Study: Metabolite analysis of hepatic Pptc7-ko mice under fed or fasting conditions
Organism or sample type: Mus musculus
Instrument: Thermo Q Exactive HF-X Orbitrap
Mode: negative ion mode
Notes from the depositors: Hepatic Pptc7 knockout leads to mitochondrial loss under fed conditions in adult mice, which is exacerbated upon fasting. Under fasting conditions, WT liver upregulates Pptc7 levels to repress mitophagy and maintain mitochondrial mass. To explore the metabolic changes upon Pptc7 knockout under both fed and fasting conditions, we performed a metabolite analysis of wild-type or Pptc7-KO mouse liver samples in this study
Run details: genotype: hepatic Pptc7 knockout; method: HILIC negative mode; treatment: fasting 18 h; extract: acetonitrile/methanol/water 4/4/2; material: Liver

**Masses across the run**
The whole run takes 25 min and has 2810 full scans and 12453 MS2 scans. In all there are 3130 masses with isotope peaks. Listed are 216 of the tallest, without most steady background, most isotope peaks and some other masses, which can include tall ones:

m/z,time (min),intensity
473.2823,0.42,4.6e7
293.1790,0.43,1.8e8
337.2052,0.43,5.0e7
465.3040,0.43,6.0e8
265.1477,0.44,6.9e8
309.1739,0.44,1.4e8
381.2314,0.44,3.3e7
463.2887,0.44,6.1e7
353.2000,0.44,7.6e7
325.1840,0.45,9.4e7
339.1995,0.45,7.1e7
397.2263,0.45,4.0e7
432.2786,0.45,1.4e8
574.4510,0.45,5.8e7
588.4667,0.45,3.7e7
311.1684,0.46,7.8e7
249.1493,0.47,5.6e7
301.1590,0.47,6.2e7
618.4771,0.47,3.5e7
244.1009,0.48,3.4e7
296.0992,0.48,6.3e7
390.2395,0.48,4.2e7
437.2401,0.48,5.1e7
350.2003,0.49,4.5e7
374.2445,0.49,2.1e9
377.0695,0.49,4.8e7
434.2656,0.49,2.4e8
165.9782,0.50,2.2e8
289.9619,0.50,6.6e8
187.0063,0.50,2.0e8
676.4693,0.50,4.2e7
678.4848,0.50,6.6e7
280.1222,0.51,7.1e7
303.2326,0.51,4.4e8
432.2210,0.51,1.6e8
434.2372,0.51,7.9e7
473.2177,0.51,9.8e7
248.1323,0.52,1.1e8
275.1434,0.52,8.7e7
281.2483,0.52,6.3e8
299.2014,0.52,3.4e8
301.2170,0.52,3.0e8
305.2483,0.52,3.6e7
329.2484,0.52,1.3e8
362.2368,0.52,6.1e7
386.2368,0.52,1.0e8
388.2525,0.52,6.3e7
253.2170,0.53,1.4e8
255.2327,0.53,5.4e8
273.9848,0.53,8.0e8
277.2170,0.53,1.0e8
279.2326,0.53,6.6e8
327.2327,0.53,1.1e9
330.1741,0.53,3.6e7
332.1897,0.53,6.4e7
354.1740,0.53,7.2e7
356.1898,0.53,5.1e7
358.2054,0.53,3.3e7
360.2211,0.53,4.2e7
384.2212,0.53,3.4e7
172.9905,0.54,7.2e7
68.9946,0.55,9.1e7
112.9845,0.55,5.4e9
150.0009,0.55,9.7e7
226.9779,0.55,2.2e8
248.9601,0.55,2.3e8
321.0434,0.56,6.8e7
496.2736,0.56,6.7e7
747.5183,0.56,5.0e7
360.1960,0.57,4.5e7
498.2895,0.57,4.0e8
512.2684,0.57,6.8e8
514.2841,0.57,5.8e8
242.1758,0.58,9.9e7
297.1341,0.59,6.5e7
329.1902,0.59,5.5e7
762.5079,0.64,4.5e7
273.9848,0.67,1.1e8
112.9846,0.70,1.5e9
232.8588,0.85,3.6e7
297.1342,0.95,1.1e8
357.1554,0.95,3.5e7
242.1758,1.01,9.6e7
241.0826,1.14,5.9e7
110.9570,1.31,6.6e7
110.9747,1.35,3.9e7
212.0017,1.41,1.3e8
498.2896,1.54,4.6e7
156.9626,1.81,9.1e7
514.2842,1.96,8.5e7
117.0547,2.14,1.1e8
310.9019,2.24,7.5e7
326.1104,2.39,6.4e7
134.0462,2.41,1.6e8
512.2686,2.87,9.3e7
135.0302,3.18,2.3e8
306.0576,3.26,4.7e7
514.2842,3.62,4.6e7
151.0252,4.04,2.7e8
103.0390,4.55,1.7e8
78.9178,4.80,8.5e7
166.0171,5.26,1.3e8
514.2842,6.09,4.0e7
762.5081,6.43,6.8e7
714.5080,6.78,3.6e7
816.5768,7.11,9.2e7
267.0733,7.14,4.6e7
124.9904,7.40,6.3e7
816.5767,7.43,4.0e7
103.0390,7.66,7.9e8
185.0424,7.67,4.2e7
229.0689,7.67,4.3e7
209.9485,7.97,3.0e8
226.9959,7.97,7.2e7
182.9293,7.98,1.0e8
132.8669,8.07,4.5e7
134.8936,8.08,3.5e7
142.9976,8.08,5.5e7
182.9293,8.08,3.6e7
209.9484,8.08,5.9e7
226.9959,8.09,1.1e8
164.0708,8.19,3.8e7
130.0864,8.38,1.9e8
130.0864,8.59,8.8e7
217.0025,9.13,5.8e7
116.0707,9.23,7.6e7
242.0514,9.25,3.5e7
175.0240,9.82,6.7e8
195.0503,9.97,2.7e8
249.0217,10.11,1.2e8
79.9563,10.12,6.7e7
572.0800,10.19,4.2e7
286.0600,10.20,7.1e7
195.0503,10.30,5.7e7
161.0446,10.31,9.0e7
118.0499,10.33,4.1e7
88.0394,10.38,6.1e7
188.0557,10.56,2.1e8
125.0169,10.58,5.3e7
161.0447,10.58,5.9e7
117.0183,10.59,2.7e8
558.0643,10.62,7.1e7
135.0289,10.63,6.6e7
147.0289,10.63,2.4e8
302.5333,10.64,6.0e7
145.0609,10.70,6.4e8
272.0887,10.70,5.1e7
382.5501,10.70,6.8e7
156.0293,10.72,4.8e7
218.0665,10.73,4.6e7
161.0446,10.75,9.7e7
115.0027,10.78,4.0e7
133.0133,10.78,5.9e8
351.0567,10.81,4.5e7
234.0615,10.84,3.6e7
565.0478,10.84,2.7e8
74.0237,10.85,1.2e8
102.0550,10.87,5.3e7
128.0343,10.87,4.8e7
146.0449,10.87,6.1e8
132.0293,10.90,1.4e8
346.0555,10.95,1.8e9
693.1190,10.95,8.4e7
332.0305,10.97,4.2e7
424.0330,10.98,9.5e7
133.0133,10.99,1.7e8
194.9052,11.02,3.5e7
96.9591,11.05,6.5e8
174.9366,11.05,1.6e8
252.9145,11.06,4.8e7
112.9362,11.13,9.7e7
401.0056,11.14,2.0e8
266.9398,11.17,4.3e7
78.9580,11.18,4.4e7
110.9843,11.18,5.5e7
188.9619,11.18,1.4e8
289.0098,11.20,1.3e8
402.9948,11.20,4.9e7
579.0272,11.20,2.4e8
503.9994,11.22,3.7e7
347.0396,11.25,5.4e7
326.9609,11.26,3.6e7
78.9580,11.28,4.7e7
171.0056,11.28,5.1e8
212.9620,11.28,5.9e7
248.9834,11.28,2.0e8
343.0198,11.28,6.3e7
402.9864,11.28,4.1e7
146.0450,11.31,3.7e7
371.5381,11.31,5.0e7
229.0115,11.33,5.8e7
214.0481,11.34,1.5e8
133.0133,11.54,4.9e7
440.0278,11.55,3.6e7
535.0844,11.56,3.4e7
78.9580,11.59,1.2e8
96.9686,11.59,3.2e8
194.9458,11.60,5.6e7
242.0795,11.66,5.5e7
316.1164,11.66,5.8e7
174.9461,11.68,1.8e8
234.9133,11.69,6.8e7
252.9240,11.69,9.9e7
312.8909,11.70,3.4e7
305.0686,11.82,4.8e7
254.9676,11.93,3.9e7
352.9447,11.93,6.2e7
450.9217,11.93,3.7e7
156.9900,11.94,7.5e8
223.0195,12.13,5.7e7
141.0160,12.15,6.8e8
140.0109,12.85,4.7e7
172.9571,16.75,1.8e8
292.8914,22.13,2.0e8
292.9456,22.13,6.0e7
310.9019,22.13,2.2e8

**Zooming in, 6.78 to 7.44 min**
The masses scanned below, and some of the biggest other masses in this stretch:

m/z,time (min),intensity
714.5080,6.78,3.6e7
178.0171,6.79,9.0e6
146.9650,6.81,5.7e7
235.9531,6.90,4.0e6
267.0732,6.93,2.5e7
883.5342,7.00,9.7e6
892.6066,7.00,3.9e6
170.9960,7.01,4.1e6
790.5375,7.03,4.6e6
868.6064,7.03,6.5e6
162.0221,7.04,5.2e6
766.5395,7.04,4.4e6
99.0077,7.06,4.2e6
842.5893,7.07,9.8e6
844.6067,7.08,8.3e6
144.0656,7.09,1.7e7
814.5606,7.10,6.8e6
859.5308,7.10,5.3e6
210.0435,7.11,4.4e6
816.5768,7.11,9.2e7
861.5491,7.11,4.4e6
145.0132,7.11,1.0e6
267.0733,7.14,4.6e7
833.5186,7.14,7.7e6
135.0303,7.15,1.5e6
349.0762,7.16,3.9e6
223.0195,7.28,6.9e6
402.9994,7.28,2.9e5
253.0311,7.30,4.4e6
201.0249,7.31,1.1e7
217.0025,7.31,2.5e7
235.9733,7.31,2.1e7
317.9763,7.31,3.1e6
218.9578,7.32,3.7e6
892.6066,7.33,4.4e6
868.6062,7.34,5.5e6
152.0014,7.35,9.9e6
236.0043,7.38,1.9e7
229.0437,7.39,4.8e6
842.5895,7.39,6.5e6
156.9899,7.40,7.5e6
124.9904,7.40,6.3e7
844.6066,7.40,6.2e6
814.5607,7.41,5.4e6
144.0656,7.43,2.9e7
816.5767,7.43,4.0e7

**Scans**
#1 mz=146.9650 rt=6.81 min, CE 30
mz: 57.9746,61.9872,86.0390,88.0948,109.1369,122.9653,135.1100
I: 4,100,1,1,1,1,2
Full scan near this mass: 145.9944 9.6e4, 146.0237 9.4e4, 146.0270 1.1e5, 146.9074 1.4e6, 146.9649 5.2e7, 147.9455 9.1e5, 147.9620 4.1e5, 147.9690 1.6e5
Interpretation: Reads as inorganic or metal-containing ion.

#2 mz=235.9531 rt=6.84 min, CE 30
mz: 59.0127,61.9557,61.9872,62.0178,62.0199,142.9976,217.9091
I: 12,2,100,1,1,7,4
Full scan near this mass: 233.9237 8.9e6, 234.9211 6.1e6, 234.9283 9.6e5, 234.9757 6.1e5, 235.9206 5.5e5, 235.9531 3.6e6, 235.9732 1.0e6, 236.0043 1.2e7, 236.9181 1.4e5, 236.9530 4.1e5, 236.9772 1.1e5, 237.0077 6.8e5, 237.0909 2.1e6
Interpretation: Formula: undetermined. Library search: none. The spectrum may be mixed.

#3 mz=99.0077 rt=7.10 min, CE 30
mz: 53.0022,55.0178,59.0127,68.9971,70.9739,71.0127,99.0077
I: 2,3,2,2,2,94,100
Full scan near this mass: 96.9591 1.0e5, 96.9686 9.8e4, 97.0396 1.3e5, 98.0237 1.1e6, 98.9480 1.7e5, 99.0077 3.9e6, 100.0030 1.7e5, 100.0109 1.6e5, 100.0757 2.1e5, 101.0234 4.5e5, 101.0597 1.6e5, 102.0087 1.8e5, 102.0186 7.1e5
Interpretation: Losses from the precursor: CO to 71.0127. Formula: undetermined. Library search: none.

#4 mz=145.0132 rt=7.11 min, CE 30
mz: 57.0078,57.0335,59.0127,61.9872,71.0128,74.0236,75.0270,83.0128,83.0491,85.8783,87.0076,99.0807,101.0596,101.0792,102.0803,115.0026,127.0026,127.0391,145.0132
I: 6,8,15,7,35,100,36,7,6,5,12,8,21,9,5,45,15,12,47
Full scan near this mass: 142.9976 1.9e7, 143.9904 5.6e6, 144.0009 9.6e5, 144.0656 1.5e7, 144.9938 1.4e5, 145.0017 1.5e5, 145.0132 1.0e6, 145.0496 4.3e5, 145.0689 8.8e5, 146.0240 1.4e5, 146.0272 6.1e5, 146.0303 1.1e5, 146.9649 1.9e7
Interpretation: The ion is C5H5O5-. The spectrum may be mixed.

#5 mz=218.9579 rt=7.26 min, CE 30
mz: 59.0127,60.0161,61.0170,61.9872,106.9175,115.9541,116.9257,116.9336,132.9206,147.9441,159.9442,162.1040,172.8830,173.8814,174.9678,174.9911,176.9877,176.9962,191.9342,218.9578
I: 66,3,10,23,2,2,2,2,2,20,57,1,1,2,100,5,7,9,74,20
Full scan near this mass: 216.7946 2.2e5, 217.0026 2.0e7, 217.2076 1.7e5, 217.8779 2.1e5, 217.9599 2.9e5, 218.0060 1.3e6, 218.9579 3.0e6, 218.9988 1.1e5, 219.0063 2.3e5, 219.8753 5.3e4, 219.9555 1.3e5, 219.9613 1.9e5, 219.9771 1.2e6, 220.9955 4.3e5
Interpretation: Reads as inorganic or metal-containing ion.

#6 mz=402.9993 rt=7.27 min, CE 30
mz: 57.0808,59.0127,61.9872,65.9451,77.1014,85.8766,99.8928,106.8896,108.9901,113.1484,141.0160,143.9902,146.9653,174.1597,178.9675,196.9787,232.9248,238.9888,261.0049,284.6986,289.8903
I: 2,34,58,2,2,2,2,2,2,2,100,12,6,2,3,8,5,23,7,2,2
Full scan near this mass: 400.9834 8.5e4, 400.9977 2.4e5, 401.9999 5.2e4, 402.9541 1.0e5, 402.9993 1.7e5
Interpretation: Probably not a sample metabolite as such: salt cluster ion, C8H15O12PNa3-.

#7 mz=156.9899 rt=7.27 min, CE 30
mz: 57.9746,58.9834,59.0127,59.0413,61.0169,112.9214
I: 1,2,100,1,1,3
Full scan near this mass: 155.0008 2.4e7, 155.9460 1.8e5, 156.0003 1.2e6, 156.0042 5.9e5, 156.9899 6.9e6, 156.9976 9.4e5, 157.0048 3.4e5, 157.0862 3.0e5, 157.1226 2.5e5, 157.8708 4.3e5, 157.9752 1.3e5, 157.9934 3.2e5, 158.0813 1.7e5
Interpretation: Losses from the precursor: H3PO4 to 59.0127. Formula: undetermined. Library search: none.

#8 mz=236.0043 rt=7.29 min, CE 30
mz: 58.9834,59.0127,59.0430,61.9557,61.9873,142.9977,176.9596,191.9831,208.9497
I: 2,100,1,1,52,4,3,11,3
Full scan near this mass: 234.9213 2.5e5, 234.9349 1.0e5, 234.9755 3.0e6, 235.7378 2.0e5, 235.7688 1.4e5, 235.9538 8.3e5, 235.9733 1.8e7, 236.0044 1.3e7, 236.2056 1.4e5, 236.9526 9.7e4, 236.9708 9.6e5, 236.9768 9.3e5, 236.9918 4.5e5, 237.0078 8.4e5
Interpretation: Tentative formulas, best first: C6H6NO9- 0.90. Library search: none. The spectrum may be mixed.

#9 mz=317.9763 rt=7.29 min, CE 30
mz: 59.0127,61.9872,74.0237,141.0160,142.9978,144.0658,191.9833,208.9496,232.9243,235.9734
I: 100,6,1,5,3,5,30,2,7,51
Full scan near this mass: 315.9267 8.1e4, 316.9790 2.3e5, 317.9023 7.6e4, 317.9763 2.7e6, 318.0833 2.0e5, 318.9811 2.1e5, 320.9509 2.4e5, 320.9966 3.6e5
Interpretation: Formula: undetermined. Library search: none.

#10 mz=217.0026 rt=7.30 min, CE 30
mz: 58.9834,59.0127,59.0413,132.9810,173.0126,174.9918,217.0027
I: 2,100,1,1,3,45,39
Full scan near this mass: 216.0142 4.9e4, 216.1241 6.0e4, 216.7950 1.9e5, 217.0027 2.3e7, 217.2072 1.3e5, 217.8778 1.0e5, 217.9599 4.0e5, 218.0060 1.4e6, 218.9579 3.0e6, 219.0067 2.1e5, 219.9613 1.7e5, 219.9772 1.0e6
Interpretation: Losses from the precursor: C2H2O to 174.9918. Tentative formulas, best first: C4H11O6P2- 0.31; C5H5N4O4S- 0.10. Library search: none.

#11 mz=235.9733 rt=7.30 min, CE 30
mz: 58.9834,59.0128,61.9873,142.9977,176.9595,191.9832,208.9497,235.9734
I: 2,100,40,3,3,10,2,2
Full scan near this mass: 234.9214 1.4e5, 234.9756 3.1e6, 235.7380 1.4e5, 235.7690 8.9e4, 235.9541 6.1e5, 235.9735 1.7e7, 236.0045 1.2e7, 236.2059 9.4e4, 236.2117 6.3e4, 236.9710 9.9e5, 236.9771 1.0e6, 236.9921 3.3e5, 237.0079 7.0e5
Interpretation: Probably not a sample metabolite as such: salt cluster ion, C4H8NO6PK-.

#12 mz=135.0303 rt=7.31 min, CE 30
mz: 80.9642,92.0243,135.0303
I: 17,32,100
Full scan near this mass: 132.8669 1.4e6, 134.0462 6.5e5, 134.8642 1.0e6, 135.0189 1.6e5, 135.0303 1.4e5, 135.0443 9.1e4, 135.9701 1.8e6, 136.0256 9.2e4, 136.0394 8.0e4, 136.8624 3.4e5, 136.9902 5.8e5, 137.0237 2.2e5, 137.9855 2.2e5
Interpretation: Best ion formula, uncertain: C4H7O5-. Another ion of the same compound would help confirm this. The spectrum may be mixed.

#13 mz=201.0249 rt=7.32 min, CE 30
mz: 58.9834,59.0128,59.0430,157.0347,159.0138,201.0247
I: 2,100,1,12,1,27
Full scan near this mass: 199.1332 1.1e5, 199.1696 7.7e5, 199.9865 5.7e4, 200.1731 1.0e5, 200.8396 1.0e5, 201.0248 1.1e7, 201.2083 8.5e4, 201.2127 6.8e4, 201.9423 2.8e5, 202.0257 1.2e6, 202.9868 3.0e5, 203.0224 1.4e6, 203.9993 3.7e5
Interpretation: Losses from the precursor: CO2 to 157.0347. Formula: undetermined. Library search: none.

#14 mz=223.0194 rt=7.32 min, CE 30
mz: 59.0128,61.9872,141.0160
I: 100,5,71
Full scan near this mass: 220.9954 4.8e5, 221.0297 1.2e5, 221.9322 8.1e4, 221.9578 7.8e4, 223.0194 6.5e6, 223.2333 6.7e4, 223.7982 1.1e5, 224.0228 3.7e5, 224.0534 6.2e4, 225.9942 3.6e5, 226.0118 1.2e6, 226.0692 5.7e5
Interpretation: Probably not a sample metabolite as such: salt cluster ion, C6H9O6Na2-.

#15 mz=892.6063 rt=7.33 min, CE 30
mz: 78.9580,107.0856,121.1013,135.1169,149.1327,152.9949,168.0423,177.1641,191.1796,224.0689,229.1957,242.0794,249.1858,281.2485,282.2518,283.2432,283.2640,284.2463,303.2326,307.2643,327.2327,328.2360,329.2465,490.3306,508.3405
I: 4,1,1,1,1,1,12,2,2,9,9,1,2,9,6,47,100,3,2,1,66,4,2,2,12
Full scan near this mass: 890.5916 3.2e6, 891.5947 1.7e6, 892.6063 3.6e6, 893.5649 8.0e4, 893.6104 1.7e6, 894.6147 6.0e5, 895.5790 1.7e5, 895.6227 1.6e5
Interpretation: The ion is C50H87NO10P-.

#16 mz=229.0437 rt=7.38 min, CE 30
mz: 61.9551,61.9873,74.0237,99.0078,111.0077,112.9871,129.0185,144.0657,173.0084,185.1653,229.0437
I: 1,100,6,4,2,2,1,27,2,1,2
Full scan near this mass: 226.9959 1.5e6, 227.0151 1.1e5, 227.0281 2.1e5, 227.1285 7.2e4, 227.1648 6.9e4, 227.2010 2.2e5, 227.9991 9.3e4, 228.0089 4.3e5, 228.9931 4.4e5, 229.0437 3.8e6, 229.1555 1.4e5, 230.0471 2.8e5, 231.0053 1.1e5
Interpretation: Formula: undetermined. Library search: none.

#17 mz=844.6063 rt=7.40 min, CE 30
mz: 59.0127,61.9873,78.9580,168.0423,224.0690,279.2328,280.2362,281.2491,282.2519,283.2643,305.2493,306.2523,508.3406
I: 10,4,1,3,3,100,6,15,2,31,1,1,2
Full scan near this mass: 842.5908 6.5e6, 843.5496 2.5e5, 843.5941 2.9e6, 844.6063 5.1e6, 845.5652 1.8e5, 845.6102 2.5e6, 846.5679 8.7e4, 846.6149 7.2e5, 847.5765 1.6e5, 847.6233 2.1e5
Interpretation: Best ion formula, uncertain: C46H87NO10P-. The call may need more than this one scan.

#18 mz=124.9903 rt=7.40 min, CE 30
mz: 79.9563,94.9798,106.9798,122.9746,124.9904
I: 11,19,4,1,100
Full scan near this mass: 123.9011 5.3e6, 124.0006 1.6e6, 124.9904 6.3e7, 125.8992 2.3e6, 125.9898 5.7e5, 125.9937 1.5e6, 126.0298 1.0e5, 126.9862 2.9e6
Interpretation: Reads as inorganic or metal-containing ion.

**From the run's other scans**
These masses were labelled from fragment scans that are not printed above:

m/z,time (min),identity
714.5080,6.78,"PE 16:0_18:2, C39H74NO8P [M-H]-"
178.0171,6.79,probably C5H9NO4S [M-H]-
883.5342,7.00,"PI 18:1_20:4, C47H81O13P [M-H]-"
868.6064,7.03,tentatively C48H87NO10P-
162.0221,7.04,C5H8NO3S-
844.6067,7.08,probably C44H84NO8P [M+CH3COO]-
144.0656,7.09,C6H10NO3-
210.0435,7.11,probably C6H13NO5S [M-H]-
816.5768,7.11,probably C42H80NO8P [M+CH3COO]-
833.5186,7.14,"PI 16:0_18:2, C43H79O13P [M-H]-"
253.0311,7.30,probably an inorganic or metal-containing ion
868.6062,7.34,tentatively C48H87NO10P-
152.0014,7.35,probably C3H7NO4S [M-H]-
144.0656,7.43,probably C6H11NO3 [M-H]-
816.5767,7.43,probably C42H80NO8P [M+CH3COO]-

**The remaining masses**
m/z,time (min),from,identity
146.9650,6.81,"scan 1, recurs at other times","probably an inorganic or metal-containing ion (perhaps background, or a peak's tail)"
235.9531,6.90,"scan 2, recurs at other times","unlabelled (perhaps background, or a peak's tail)"
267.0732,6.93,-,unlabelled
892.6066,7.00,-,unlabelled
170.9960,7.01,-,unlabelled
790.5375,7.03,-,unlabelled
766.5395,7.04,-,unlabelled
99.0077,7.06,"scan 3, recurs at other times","unlabelled (perhaps background, or a peak's tail)"
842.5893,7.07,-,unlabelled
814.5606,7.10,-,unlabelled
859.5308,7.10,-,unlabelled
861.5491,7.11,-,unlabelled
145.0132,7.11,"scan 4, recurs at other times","probably C5H5O5- (the spectrum may be mixed) (perhaps background, or a peak's tail)"
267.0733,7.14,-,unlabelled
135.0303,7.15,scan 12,tentatively C4H7O5- (the spectrum may be mixed)
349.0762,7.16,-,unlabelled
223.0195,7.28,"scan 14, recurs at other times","probably a salt cluster ion (perhaps background, or a peak's tail)"
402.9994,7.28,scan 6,probably a salt cluster ion
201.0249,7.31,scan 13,unlabelled
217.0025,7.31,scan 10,unlabelled
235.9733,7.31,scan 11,probably a salt cluster ion
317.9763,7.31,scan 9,unlabelled
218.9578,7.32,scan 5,probably an inorganic or metal-containing ion
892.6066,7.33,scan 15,probably C50H87NO10P-
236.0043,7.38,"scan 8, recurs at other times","unlabelled (perhaps background, or a peak's tail)"
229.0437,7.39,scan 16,unlabelled
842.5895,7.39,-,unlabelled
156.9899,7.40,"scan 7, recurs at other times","unlabelled (perhaps background, or a peak's tail)"
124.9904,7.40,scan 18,probably an inorganic or metal-containing ion
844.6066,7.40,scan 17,tentatively C46H87NO10P-
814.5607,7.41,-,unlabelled